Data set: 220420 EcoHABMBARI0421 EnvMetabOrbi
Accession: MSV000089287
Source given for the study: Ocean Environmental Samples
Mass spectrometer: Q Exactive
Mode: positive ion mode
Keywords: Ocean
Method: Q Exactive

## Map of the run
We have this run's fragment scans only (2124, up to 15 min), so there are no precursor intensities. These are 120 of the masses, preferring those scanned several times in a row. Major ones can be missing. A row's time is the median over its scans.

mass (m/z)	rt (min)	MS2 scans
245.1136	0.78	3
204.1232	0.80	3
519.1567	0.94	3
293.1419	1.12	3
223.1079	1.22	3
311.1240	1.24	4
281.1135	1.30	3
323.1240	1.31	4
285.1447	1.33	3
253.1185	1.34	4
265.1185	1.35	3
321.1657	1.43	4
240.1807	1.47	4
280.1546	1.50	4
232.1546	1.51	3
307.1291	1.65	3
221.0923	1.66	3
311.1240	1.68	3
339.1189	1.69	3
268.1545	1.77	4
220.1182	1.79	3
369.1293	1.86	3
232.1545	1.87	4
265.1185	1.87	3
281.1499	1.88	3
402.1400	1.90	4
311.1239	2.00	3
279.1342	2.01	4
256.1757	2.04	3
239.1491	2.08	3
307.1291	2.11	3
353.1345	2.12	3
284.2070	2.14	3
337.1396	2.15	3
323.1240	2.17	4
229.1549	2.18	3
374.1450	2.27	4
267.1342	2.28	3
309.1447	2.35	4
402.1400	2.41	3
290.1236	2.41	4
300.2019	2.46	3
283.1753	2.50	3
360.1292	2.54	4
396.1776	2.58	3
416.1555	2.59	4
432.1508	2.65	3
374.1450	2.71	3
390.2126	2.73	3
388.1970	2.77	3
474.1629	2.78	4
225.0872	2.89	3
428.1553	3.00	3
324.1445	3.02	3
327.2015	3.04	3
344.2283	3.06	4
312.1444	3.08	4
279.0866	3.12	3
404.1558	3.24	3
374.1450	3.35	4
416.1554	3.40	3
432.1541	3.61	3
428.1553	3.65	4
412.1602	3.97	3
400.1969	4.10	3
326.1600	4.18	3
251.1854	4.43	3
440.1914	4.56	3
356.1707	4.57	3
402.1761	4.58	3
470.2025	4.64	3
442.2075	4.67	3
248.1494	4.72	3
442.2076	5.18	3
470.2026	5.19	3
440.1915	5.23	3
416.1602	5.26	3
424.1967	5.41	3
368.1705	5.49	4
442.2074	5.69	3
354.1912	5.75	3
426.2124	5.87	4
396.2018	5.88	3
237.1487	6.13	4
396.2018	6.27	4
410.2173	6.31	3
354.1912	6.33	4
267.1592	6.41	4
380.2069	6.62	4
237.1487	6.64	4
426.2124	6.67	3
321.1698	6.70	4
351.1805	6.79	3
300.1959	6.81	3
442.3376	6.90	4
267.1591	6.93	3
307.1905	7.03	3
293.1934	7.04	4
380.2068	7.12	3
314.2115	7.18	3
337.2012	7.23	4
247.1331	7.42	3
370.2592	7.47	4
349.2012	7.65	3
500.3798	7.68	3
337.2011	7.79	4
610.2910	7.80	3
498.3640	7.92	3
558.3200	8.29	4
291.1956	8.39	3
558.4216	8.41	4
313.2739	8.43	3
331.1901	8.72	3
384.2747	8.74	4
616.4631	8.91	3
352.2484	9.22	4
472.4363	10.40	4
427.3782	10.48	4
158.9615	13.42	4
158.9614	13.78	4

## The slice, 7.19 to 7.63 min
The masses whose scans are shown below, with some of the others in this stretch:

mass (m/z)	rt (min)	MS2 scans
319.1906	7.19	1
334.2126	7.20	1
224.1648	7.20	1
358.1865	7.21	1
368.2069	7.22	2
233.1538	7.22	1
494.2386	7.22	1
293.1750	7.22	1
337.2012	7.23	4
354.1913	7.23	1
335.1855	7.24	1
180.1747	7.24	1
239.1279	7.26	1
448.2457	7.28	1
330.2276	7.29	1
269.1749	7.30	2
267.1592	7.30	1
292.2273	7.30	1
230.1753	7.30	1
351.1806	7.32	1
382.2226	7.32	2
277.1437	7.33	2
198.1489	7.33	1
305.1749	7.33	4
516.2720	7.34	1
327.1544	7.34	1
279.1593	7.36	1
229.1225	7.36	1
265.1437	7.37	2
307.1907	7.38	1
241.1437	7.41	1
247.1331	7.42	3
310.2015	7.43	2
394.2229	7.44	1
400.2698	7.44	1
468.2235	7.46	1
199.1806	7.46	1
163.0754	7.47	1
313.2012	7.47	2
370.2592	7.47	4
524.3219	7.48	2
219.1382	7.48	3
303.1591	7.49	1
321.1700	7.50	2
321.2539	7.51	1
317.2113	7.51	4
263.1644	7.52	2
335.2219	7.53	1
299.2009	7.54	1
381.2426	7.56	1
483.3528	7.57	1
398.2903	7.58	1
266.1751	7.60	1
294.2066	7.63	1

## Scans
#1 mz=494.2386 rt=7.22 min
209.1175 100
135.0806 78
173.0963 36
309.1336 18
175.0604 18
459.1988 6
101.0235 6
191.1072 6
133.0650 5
Ion C25H36NO9+, likely [M+NH4]+ of C25H32O9; structure open. Likely class: Benzene and substituted derivatives.
Annotated peaks: m/z 101.0235 C4H5O3+ | m/z 133.0650 C9H9O+ | m/z 135.0806 C9H11O+ | m/z 173.0963 C12H13O+ | m/z 175.0604 C7H11O5+ | m/z 191.1072 C12H15O2+ | m/z 209.1175 C12H17O3+ | m/z 309.1336 C16H21O6+

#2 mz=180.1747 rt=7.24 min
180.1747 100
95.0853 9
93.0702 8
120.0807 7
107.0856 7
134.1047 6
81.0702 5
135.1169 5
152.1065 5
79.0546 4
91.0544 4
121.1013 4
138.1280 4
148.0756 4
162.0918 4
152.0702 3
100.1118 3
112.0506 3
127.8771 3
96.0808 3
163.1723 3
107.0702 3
Composition C12H22N+; not identified further.
Annotated peaks: m/z 79.0546 C6H7+ | m/z 81.0702 C6H9+ (C6H13N lost) | m/z 91.0544 C7H7+ | m/z 93.0702 C7H9+ (C5H13N lost) | m/z 95.0853 C7H11+ (C5H11N lost) | m/z 96.0808 C6H10N+ (C6H12 lost) | m/z 100.1118 C6H14N+ (C6H8 lost) | m/z 107.0856 C8H11+ (C4H11N lost) | m/z 121.1013 C9H13+ (C3H9N lost) | m/z 135.1169 C10H15+ (C2H7N lost) | m/z 138.1280 C9H16N+ (C3H6 lost) | m/z 180.1747 precursor

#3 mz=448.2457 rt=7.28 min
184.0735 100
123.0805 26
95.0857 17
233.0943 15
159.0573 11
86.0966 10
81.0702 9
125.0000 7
lysophosphatidylcholine; LPC 13:3; C21H38NO7P; [M+H]+.
Annotated peaks: m/z 81.0702 C6H9+ | m/z 86.0966 C5H12N+ | m/z 95.0857 C7H11+ | m/z 123.0805 C8H11O+ | m/z 125.0000 C2H6O4P+ | m/z 184.0735 C5H15NO4P+ | m/z 233.0943 C10H18O4P+

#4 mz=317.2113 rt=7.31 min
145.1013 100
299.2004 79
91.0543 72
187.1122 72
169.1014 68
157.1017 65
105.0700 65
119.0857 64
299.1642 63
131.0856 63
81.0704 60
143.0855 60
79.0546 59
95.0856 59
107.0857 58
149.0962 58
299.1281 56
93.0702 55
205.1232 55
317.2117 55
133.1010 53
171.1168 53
Ion C20H29O3+, likely [M+H]+ of C20H28O3; structure open.
Annotated peaks: m/z 79.0546 C6H7+ | m/z 81.0704 C6H9+ | m/z 91.0543 C7H7+ | m/z 93.0702 C7H9+ | m/z 95.0856 C7H11+ | m/z 105.0700 C8H9+ | m/z 107.0857 C8H11+ | m/z 119.0857 C9H11+ | m/z 131.0856 C10H11+ | m/z 133.1010 C10H13+ | m/z 143.0855 C11H11+ | m/z 145.1013 C11H13+ | m/z 149.0962 C10H13O+ | m/z 157.1017 C12H13+ | m/z 169.1014 C13H13+ | m/z 171.1168 C13H15+ | m/z 187.1122 C13H15O+ | m/z 205.1232 C13H17O2+ | m/z 299.2004 C20H27O2+ (H2O lost) | m/z 317.2117 precursor

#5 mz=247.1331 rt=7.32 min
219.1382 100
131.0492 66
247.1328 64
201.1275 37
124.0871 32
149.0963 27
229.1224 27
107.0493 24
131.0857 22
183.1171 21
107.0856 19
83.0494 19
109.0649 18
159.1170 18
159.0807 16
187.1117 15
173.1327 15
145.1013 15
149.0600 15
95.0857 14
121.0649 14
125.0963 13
Composition C15H19O3+; not identified further.
Annotated peaks: m/z 83.0494 C5H7O+ | m/z 95.0857 C7H11+ | m/z 107.0493 C7H7O+ | m/z 107.0856 C8H11+ | m/z 109.0649 C7H9O+ | m/z 121.0649 C8H9O+ | m/z 125.0963 C8H13O+ | m/z 131.0492 C9H7O+ | m/z 131.0857 C10H11+ | m/z 145.1013 C11H13+ | m/z 149.0600 C9H9O2+ (C6H10O lost) | m/z 149.0963 C10H13O+ (C5H6O2 lost) | m/z 159.0807 C11H11O+ (C4H8O2 lost) | m/z 159.1170 C12H15+ (C3H4O3 lost) | m/z 173.1327 C13H17+ (C2H2O3 lost) | m/z 183.1171 C14H15+ (CH2O2 + H2O lost) | m/z 187.1117 C13H15O+ (C2H4O2 lost) | m/z 201.1275 C14H17O+ (CH2O2 lost) | m/z 219.1382 C14H19O2+ (CO lost) | m/z 229.1224 C15H17O2+ (H2O lost) | m/z 247.1328 precursor

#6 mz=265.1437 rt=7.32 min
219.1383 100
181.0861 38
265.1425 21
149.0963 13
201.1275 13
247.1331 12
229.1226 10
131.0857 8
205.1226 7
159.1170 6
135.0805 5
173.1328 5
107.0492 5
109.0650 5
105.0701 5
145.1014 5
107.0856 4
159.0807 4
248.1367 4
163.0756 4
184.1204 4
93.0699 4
Ion C15H21O4+, likely [M+H]+ of C15H20O4; structure open.
Annotated peaks: m/z 93.0699 C7H9+ | m/z 105.0701 C8H9+ | m/z 107.0492 C7H7O+ | m/z 107.0856 C8H11+ | m/z 109.0650 C7H9O+ | m/z 131.0857 C10H11+ | m/z 135.0805 C9H11O+ | m/z 145.1014 C11H13+ | m/z 149.0963 C10H13O+ | m/z 159.0807 C11H11O+ | m/z 159.1170 C12H15+ | m/z 163.0756 C10H11O2+ | m/z 173.1328 C13H17+ (C2H4O4 lost) | m/z 181.0861 C10H13O3+ (C5H8O lost) | m/z 201.1275 C14H17O+ (CH2O2 + H2O lost) | m/z 205.1226 C13H17O2+ (C2H4O2 lost) | m/z 219.1383 C14H19O2+ (CH2O2 lost) | m/z 229.1226 C15H17O2+ (2 H2O lost) | m/z 247.1331 C15H19O3+ (H2O lost) | m/z 265.1425 precursor
Structure candidates for C15H20O4 [M+H]+, most likely first: 7% C=C1C(=O)OCC1CC=C(C)CC1CC(C)C(=O)O1 | 4% CC(C(=O)O)=C1CCC2(C)CCC(=O)C(C)C2C1=O | 89% not listed

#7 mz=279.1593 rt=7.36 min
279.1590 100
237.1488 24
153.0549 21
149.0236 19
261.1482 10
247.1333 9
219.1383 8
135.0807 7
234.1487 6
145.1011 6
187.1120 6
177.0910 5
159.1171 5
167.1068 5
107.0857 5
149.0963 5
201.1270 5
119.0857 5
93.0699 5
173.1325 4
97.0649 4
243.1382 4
Composition C16H23O4+; not identified further.
Annotated peaks: m/z 93.0699 C7H9+ | m/z 97.0649 C6H9O+ | m/z 107.0857 C8H11+ | m/z 119.0857 C9H11+ | m/z 135.0807 C9H11O+ | m/z 145.1011 C11H13+ | m/z 149.0236 C8H5O3+ | m/z 149.0963 C10H13O+ | m/z 153.0549 C8H9O3+ | m/z 159.1171 C12H15+ | m/z 167.1068 C10H15O2+ | m/z 173.1325 C13H17+ | m/z 177.0910 C11H13O2+ | m/z 187.1120 C13H15O+ (C3H8O3 lost) | m/z 201.1270 C14H17O+ (C2H6O3 lost) | m/z 219.1383 C14H19O2+ (C2H4O2 lost) | m/z 237.1488 C14H21O3+ (C2H2O lost) | m/z 243.1382 C16H19O2+ (2 H2O lost) | m/z 247.1333 C15H19O3+ (CH4O lost) | m/z 261.1482 C16H21O3+ (H2O lost) | m/z 279.1590 precursor

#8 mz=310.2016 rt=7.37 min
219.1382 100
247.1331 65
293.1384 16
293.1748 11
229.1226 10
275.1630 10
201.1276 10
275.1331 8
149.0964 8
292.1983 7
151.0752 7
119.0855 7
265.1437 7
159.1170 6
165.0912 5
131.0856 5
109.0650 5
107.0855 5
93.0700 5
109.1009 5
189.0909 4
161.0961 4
Ion C17H28NO4+, likely [M+NH4]+ of C17H24O4; structure open.
Annotated peaks: m/z 93.0700 C7H9+ | m/z 107.0855 C8H11+ | m/z 109.0650 C7H9O+ | m/z 109.1009 C8H13+ | m/z 119.0855 C9H11+ | m/z 131.0856 C10H11+ | m/z 149.0964 C10H13O+ | m/z 151.0752 C9H11O2+ | m/z 159.1170 C12H15+ | m/z 161.0961 C11H13O+ | m/z 165.0912 C10H13O2+ | m/z 201.1276 C14H17O+ | m/z 219.1382 C14H19O2+ (C3H9NO2 lost) | m/z 229.1226 C15H17O2+ | m/z 247.1331 C15H19O3+ | m/z 265.1437 C15H21O4+ (C2H7N lost) | m/z 293.1748 C17H25O4+ (NH3 lost)

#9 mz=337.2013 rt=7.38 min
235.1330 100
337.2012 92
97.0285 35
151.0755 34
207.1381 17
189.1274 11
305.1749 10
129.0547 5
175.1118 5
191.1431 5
Composition C19H29O5+; not identified further.
Annotated peaks: m/z 97.0285 C5H5O2+ | m/z 129.0547 C6H9O3+ | m/z 151.0755 C9H11O2+ | m/z 175.1118 C12H15O+ | m/z 189.1274 C13H17O+ | m/z 191.1431 C13H19O+ | m/z 207.1381 C13H19O2+ | m/z 235.1330 C14H19O3+ | m/z 305.1749 C18H25O4+ (CH4O lost) | m/z 337.2012 precursor

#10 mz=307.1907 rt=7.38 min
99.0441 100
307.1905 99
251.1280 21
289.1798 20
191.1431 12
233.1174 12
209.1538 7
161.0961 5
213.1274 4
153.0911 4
Composition C18H27O4+; not identified further.
Annotated peaks: m/z 99.0441 C5H7O2+ | m/z 153.0911 C9H13O2+ | m/z 161.0961 C11H13O+ | m/z 191.1431 C13H19O+ | m/z 209.1538 C13H21O2+ (C5H6O2 lost) | m/z 213.1274 C15H17O+ | m/z 233.1174 C14H17O3+ (C4H10O lost) | m/z 251.1280 C14H19O4+ (C4H8 lost) | m/z 289.1798 C18H25O3+ (H2O lost) | m/z 307.1905 precursor

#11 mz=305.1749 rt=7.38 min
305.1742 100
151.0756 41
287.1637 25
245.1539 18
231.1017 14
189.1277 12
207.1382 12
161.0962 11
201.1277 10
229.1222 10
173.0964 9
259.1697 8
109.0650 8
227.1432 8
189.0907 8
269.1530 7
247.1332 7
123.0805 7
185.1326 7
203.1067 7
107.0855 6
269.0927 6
Composition C18H25O4+; not identified further.
Annotated peaks: m/z 107.0855 C8H11+ | m/z 109.0650 C7H9O+ | m/z 123.0805 C8H11O+ | m/z 151.0756 C9H11O2+ | m/z 161.0962 C11H13O+ | m/z 173.0964 C12H13O+ | m/z 185.1326 C14H17+ | m/z 189.0907 C12H13O2+ | m/z 189.1277 C13H17O+ | m/z 201.1277 C14H17O+ | m/z 203.1067 C13H15O2+ | m/z 207.1382 C13H19O2+ (C5H6O2 lost) | m/z 227.1432 C16H19O+ (C2H6O3 lost) | m/z 229.1222 C15H17O2+ (C3H8O2 lost) | m/z 231.1017 C14H15O3+ (C4H10O lost) | m/z 245.1539 C16H21O2+ (C2H4O2 lost) | m/z 247.1332 C15H19O3+ (C3H6O lost) | m/z 259.1697 C17H23O2+ (CH2O2 lost) | m/z 269.1530 C18H21O2+ (2 H2O lost) | m/z 287.1637 C18H23O3+ (H2O lost) | m/z 305.1742 precursor

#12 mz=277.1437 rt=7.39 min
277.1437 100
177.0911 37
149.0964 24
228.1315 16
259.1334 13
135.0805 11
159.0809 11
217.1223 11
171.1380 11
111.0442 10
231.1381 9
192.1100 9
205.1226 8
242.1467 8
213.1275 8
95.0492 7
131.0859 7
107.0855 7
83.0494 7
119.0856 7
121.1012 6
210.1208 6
Composition C16H21O4+; not identified further.
Annotated peaks: m/z 83.0494 C5H7O+ | m/z 95.0492 C6H7O+ | m/z 107.0855 C8H11+ | m/z 111.0442 C6H7O2+ | m/z 119.0856 C9H11+ | m/z 121.1012 C9H13+ | m/z 131.0859 C10H11+ | m/z 135.0805 C9H11O+ | m/z 149.0964 C10H13O+ | m/z 159.0809 C11H11O+ | m/z 177.0911 C11H13O2+ | m/z 205.1226 C13H17O2+ (C3H4O2 lost) | m/z 213.1275 C15H17O+ (CH2O2 + H2O lost) | m/z 217.1223 C14H17O2+ (C2H4O2 lost) | m/z 231.1381 C15H19O2+ (CH2O2 lost) | m/z 259.1334 C16H19O3+ (H2O lost) | m/z 277.1437 precursor

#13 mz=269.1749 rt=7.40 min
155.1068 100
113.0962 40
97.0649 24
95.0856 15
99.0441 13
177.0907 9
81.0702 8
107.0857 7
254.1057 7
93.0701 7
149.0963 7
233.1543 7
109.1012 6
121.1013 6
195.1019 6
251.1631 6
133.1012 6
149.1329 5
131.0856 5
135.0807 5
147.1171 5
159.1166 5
Ion C15H25O4+, likely [M+H]+ of C15H24O4; structure open.
Annotated peaks: m/z 81.0702 C6H9+ | m/z 93.0701 C7H9+ | m/z 95.0856 C7H11+ | m/z 97.0649 C6H9O+ | m/z 99.0441 C5H7O2+ | m/z 107.0857 C8H11+ | m/z 109.1012 C8H13+ | m/z 113.0962 C7H13O+ | m/z 121.1013 C9H13+ | m/z 131.0856 C10H11+ | m/z 133.1012 C10H13+ | m/z 135.0807 C9H11O+ | m/z 147.1171 C11H15+ | m/z 149.0963 C10H13O+ | m/z 149.1329 C11H17+ | m/z 155.1068 C9H15O2+ | m/z 159.1166 C12H15+ | m/z 195.1019 C11H15O3+ (C4H10O lost) | m/z 233.1543 C15H21O2+ (2 H2O lost)

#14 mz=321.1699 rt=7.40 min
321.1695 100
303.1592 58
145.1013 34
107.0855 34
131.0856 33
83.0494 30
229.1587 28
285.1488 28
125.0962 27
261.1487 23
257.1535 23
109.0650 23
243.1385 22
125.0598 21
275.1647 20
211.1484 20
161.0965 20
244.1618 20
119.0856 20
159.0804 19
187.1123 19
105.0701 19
Composition C18H25O5+; not identified further.
Annotated peaks: m/z 83.0494 C5H7O+ | m/z 105.0701 C8H9+ | m/z 107.0855 C8H11+ | m/z 109.0650 C7H9O+ | m/z 119.0856 C9H11+ | m/z 125.0598 C7H9O2+ | m/z 125.0962 C8H13O+ | m/z 131.0856 C10H11+ | m/z 145.1013 C11H13+ | m/z 159.0804 C11H11O+ | m/z 161.0965 C11H13O+ | m/z 187.1123 C13H15O+ | m/z 211.1484 C16H19+ | m/z 229.1587 C16H21O+ (C2H4O4 lost) | m/z 243.1385 C16H19O2+ (C2H6O3 lost) | m/z 257.1535 C17H21O2+ (CH2O2 + H2O lost) | m/z 261.1487 C16H21O3+ (C2H4O2 lost) | m/z 275.1647 C17H23O3+ (CH2O2 lost) | m/z 285.1488 C18H21O3+ (2 H2O lost) | m/z 303.1592 C18H23O4+ (H2O lost) | m/z 321.1695 precursor

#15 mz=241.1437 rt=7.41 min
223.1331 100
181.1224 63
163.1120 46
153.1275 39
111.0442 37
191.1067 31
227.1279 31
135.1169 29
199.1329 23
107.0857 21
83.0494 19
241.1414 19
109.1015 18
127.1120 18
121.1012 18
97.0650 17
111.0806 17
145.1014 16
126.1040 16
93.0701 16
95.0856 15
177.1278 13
Composition C13H21O4+; not identified further.
Annotated peaks: m/z 83.0494 C5H7O+ | m/z 93.0701 C7H9+ | m/z 95.0856 C7H11+ | m/z 97.0650 C6H9O+ | m/z 107.0857 C8H11+ | m/z 109.1015 C8H13+ | m/z 111.0442 C6H7O2+ | m/z 111.0806 C7H11O+ | m/z 121.1012 C9H13+ | m/z 127.1120 C8H15O+ | m/z 135.1169 C10H15+ | m/z 145.1014 C11H13+ | m/z 153.1275 C10H17O+ (C3H4O3 lost) | m/z 163.1120 C11H15O+ (C2H6O3 lost) | m/z 177.1278 C12H17O+ (CH2O2 + H2O lost) | m/z 181.1224 C11H17O2+ (C2H4O2 lost) | m/z 191.1067 C12H15O2+ | m/z 199.1329 C11H19O3+ (C2H2O lost) | m/z 223.1331 C13H19O3+ (H2O lost) | m/z 227.1279 C12H19O4+ (CH2 lost) | m/z 241.1414 precursor
Structure candidates for C13H20O4 [M+H]+, most likely first: 9% methyl 7-(3-hydroxy-5-oxocyclopenten-1-yl)heptanoate, COC(=O)CCCCCCC1=CC(O)CC1=O | 9% methyl 7-(2,5-dioxocyclopentyl)heptanoate, COC(=O)CCCCCCC1C(=O)CCC1=O | 4% methyl 7-(2-methyl-5-oxo-2H-furan-4-yl)heptanoate, COC(=O)CCCCCCC1=CC(C)OC1=O | 4% methyl 7-(4-hydroxy-5-oxocyclopenten-1-yl)heptanoate, COC(=O)CCCCCCC1=CCC(O)C1=O | 74% not listed

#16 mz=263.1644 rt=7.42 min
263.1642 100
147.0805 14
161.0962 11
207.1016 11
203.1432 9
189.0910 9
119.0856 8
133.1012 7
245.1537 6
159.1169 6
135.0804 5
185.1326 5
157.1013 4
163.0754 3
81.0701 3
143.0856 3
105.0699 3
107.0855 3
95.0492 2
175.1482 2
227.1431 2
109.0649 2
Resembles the [M+H]+ spectrum of Terrecyclic Acid (C=C1C(=O)CC2C3CCC(C(=O)O)C12CC3(C)C, m/z 249.1485); the precursor differs by +CH2. Ion C16H23O3+, neutral C16H22O3. Treat the relationship as a lead only.
Annotated peaks: m/z 105.0699 C8H9+ | m/z 107.0855 C8H11+ | m/z 109.0649 C7H9O+ | m/z 119.0856 C9H11+ | m/z 133.1012 C10H13+ | m/z 143.0856 C11H11+ | m/z 147.0805 C10H11O+ | m/z 157.1013 C12H13+ | m/z 159.1169 C12H15+ | m/z 161.0962 C11H13O+ | m/z 175.1482 C13H19+ (C3H4O3 lost) | m/z 185.1326 C14H17+ (C2H6O3 lost) | m/z 189.0910 C12H13O2+ (C4H10O lost) | m/z 203.1432 C14H19O+ (C2H4O2 lost) | m/z 207.1016 C12H15O3+ (C4H8 lost) | m/z 227.1431 C16H19O+ (2 H2O lost) | m/z 245.1537 C16H21O2+ (H2O lost) | m/z 263.1642 precursor

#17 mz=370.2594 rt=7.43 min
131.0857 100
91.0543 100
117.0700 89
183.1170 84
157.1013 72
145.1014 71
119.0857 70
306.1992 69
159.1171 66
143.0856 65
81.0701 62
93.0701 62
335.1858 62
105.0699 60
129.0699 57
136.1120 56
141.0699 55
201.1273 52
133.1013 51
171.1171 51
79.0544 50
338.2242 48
Composition C20H36NO5+; not identified further.
Annotated peaks: m/z 79.0544 C6H7+ | m/z 81.0701 C6H9+ | m/z 91.0543 C7H7+ | m/z 93.0701 C7H9+ | m/z 105.0699 C8H9+ | m/z 117.0700 C9H9+ | m/z 119.0857 C9H11+ | m/z 129.0699 C10H9+ | m/z 131.0857 C10H11+ | m/z 133.1013 C10H13+ | m/z 141.0699 C11H9+ | m/z 143.0856 C11H11+ | m/z 145.1014 C11H13+ | m/z 157.1013 C12H13+ | m/z 159.1171 C12H15+ | m/z 171.1171 C13H15+ | m/z 183.1170 C14H15+ | m/z 201.1273 C14H17O+

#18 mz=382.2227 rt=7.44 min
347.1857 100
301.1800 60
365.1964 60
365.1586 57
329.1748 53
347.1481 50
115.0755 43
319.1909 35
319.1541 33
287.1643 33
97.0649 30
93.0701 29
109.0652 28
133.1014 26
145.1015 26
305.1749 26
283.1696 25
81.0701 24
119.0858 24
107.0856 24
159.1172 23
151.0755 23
Ion C20H32NO6+, likely [M+NH4]+ of C20H28O6; structure open.
Annotated peaks: m/z 81.0701 C6H9+ | m/z 93.0701 C7H9+ | m/z 97.0649 C6H9O+ | m/z 107.0856 C8H11+ | m/z 109.0652 C7H9O+ | m/z 115.0755 C6H11O2+ | m/z 119.0858 C9H11+ | m/z 133.1014 C10H13+ | m/z 145.1015 C11H13+ | m/z 151.0755 C9H11O2+ | m/z 159.1172 C12H15+ | m/z 283.1696 C19H23O2+ | m/z 287.1643 C18H23O3+ | m/z 301.1800 C19H25O3+ | m/z 305.1749 C18H25O4+ (C2H7NO2 lost) | m/z 319.1541 C18H23O5+ | m/z 319.1909 C19H27O4+ (CH5NO2 lost) | m/z 329.1748 C20H25O4+ (2 H2O + NH3 lost) | m/z 347.1857 C20H27O5+ (H2O + NH3 lost) | m/z 365.1964 C20H29O6+ (NH3 lost)

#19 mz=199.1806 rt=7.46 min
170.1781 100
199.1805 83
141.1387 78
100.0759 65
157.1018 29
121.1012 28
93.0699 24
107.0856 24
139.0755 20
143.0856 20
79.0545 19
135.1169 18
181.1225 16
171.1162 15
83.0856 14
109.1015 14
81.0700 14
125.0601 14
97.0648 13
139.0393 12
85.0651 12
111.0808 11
Tentative composition C11H23N2O+.
Annotated peaks: m/z 79.0545 C6H7+ | m/z 81.0700 C6H9+ | m/z 83.0856 C6H11+ | m/z 85.0651 C5H9O+ | m/z 93.0699 C7H9+ | m/z 97.0648 C6H9O+ | m/z 100.0759 C5H10NO+ (C6H13N lost) | m/z 107.0856 C8H11+ | m/z 109.1015 C8H13+ (C3H10N2O lost) | m/z 111.0808 C7H11O+ (C4H12N2 lost) | m/z 121.1012 C9H13+ | m/z 135.1169 C10H15+ | m/z 141.1387 C8H17N2+ (C3H6O lost) | m/z 199.1805 precursor

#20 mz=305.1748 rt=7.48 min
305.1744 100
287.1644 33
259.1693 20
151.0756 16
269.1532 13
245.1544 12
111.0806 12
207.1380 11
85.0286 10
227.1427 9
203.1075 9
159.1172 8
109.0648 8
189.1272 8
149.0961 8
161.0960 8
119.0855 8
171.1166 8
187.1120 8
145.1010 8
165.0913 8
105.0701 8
Composition C18H25O4+; not identified further.
Annotated peaks: m/z 85.0286 C4H5O2+ | m/z 105.0701 C8H9+ | m/z 109.0648 C7H9O+ | m/z 111.0806 C7H11O+ | m/z 119.0855 C9H11+ | m/z 145.1010 C11H13+ | m/z 149.0961 C10H13O+ | m/z 151.0756 C9H11O2+ | m/z 159.1172 C12H15+ | m/z 161.0960 C11H13O+ | m/z 165.0913 C10H13O2+ | m/z 171.1166 C13H15+ | m/z 187.1120 C13H15O+ | m/z 189.1272 C13H17O+ | m/z 203.1075 C13H15O2+ | m/z 207.1380 C13H19O2+ (C5H6O2 lost) | m/z 227.1427 C16H19O+ (C2H6O3 lost) | m/z 245.1544 C16H21O2+ (C2H4O2 lost) | m/z 259.1693 C17H23O2+ (CH2O2 lost) | m/z 269.1532 C18H21O2+ (2 H2O lost) | m/z 287.1644 C18H23O3+ (H2O lost) | m/z 305.1744 precursor

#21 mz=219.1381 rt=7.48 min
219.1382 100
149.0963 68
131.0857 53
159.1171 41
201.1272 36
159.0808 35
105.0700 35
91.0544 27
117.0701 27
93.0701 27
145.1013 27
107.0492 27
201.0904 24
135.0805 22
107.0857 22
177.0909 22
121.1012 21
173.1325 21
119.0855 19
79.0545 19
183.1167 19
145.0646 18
Composition C14H19O2+; not identified further.
Annotated peaks: m/z 79.0545 C6H7+ | m/z 91.0544 C7H7+ | m/z 93.0701 C7H9+ | m/z 105.0700 C8H9+ | m/z 107.0492 C7H7O+ | m/z 107.0857 C8H11+ | m/z 117.0701 C9H9+ | m/z 119.0855 C9H11+ | m/z 121.1012 C9H13+ (C5H6O2 lost) | m/z 131.0857 C10H11+ (C4H8O2 lost) | m/z 135.0805 C9H11O+ (C5H8O lost) | m/z 145.0646 C10H9O+ (C4H10O lost) | m/z 145.1013 C11H13+ (C3H6O2 lost) | m/z 149.0963 C10H13O+ (C4H6O lost) | m/z 159.0808 C11H11O+ (C3H8O lost) | m/z 159.1171 C12H15+ (C2H4O2 lost) | m/z 173.1325 C13H17+ (CH2O2 lost) | m/z 177.0909 C11H13O2+ (C3H6 lost) | m/z 183.1167 C14H15+ (2 H2O lost) | m/z 201.1272 C14H17O+ (H2O lost) | m/z 219.1382 precursor

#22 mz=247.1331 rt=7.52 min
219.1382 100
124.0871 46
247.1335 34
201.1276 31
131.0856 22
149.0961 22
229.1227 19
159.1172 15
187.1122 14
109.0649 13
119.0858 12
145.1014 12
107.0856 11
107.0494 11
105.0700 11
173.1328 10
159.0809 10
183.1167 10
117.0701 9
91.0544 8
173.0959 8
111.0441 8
Elutes with scan 6, and together they fit one molecule, C15H20O4, as [M+H]+ there and [M+H-H2O]+ here. So this ion is probably C15H19O3+.
Annotated peaks: m/z 91.0544 C7H7+ | m/z 105.0700 C8H9+ | m/z 107.0494 C7H7O+ | m/z 107.0856 C8H11+ | m/z 109.0649 C7H9O+ | m/z 111.0441 C6H7O2+ | m/z 117.0701 C9H9+ | m/z 119.0858 C9H11+ | m/z 131.0856 C10H11+ | m/z 145.1014 C11H13+ | m/z 149.0961 C10H13O+ (C5H6O2 lost) | m/z 159.0809 C11H11O+ (C4H8O2 lost) | m/z 159.1172 C12H15+ (C3H4O3 lost) | m/z 173.0959 C12H13O+ (C3H6O2 lost) | m/z 173.1328 C13H17+ (C2H2O3 lost) | m/z 183.1167 C14H15+ (CH2O2 + H2O lost) | m/z 187.1122 C13H15O+ (C2H4O2 lost) | m/z 201.1276 C14H17O+ (CH2O2 lost) | m/z 219.1382 C14H19O2+ (CO lost) | m/z 229.1227 C15H17O2+ (H2O lost) | m/z 247.1335 precursor

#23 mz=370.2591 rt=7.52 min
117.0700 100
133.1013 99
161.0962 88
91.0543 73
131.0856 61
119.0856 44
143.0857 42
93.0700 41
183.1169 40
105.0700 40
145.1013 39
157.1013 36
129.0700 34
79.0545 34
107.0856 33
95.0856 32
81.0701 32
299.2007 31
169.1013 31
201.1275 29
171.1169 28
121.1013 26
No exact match. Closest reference: 7-hydroxy-1,4a-dimethyl-9-oxo-7-propan-2-yl-2,3,4,4b,5,6,10,10a-octahydrophenanthrene-1-carboxylic acid, CC(C)C1(O)C=C2C(=O)CC3C(C)(C(=O)O)CCCC3(C)C2CC1 ([M+NH4]+ 352.2482), shifted by +18.0106 (+H2O). That gives C20H36NO5+. The link is tentative.
Annotated peaks: m/z 79.0545 C6H7+ | m/z 81.0701 C6H9+ | m/z 91.0543 C7H7+ | m/z 93.0700 C7H9+ | m/z 95.0856 C7H11+ | m/z 105.0700 C8H9+ | m/z 107.0856 C8H11+ | m/z 117.0700 C9H9+ | m/z 119.0856 C9H11+ | m/z 121.1013 C9H13+ | m/z 129.0700 C10H9+ | m/z 131.0856 C10H11+ | m/z 133.1013 C10H13+ | m/z 143.0857 C11H11+ | m/z 145.1013 C11H13+ | m/z 157.1013 C12H13+ | m/z 161.0962 C11H13O+ | m/z 169.1013 C13H13+ | m/z 171.1169 C13H15+ | m/z 183.1169 C14H15+ | m/z 201.1275 C14H17O+

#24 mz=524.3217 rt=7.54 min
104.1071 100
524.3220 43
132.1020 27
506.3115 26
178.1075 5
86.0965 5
Tentative composition C28H46NO8+.
Annotated peaks: m/z 86.0965 C5H12N+ | m/z 104.1071 C5H14NO+ | m/z 132.1020 C6H14NO2+ | m/z 178.1075 C7H16NO4+ | m/z 506.3115 C28H44NO7+ (H2O lost) | m/z 524.3220 precursor

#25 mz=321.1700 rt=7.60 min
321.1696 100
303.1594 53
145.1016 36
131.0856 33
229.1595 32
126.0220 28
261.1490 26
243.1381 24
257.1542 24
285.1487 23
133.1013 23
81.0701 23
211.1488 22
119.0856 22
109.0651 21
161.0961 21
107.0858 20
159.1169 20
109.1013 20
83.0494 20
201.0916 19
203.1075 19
Composition C18H25O5+; not identified further.
Annotated peaks: m/z 81.0701 C6H9+ | m/z 83.0494 C5H7O+ | m/z 107.0858 C8H11+ | m/z 109.0651 C7H9O+ | m/z 109.1013 C8H13+ | m/z 119.0856 C9H11+ | m/z 131.0856 C10H11+ | m/z 133.1013 C10H13+ | m/z 145.1016 C11H13+ | m/z 159.1169 C12H15+ | m/z 161.0961 C11H13O+ | m/z 201.0916 C13H13O2+ | m/z 203.1075 C13H15O2+ | m/z 211.1488 C16H19+ | m/z 229.1595 C16H21O+ (C2H4O4 lost) | m/z 243.1381 C16H19O2+ (C2H6O3 lost) | m/z 257.1542 C17H21O2+ (CH2O2 + H2O lost) | m/z 261.1490 C16H21O3+ (C2H4O2 lost) | m/z 285.1487 C18H21O3+ (2 H2O lost) | m/z 303.1594 C18H23O4+ (H2O lost) | m/z 321.1696 precursor

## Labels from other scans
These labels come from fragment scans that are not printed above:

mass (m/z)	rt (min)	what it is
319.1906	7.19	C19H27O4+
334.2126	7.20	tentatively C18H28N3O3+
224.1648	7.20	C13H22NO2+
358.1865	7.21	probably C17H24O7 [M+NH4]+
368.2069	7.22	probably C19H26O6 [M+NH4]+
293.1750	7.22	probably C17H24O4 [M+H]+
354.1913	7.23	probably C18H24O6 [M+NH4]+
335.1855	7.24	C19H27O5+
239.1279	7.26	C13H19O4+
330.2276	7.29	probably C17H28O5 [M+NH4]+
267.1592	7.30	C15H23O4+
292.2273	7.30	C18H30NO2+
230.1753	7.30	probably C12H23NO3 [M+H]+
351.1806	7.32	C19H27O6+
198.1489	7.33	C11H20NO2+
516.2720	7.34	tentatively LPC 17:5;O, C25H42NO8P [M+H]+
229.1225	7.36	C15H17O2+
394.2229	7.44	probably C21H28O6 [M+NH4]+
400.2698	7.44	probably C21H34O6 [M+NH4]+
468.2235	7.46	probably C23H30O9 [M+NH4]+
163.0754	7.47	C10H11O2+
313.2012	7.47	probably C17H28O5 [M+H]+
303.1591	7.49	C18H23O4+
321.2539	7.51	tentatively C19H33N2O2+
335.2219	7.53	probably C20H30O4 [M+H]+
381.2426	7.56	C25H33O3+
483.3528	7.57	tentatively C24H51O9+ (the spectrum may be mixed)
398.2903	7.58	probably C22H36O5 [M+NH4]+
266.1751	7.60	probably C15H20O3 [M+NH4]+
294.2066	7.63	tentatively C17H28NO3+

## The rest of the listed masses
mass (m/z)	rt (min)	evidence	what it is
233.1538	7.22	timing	probably [M+H-2H2O]+ of the molecule that gives 269.1749 (C15H24O4)
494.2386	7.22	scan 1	probably C25H32O9 [M+NH4]+
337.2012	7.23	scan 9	C19H29O5+
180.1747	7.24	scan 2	C12H22N+
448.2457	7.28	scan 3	LPC 13:3, C21H38NO7P [M+H]+
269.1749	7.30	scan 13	probably C15H24O4 [M+H]+
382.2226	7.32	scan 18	probably C20H28O6 [M+NH4]+
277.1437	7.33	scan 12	C16H21O4+
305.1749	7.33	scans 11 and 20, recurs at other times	C18H25O4+ (perhaps background, or a peak's tail)
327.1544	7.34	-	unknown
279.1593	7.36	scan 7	C16H23O4+
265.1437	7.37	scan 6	probably C15H20O4 [M+H]+
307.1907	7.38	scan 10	C18H27O4+
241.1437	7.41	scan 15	C13H21O4+
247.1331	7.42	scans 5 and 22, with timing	probably [M+H-H2O]+ of the molecule that gives 265.1437 (C15H20O4)
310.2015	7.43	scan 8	probably C17H24O4 [M+NH4]+
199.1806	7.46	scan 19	tentatively C11H23N2O+
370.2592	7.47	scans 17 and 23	C20H36NO5+
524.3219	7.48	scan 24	tentatively C28H46NO8+
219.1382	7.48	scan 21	C14H19O2+
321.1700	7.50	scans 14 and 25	C18H25O5+
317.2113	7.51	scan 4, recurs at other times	probably C20H28O3 [M+H]+ (perhaps background, or a peak's tail)
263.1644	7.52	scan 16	probably C16H22O3 [M+H]+
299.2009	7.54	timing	probably [M+H-2H2O]+ of the molecule that gives 335.2219 (C20H30O4)

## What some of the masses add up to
- At 7.30 min, 2 masses probably come from one molecule, C15H24O4: 269.1749 [M+H]+ and 233.1538 [M+H-2H2O]+.
- At 7.37 min, 2 masses probably come from one molecule, C15H20O4: 265.1437 [M+H]+ and 247.1331 [M+H-H2O]+.
- At 7.53 min, 2 masses probably come from one molecule, C20H30O4: 335.2219 [M+H]+ and 299.2009 [M+H-2H2O]+.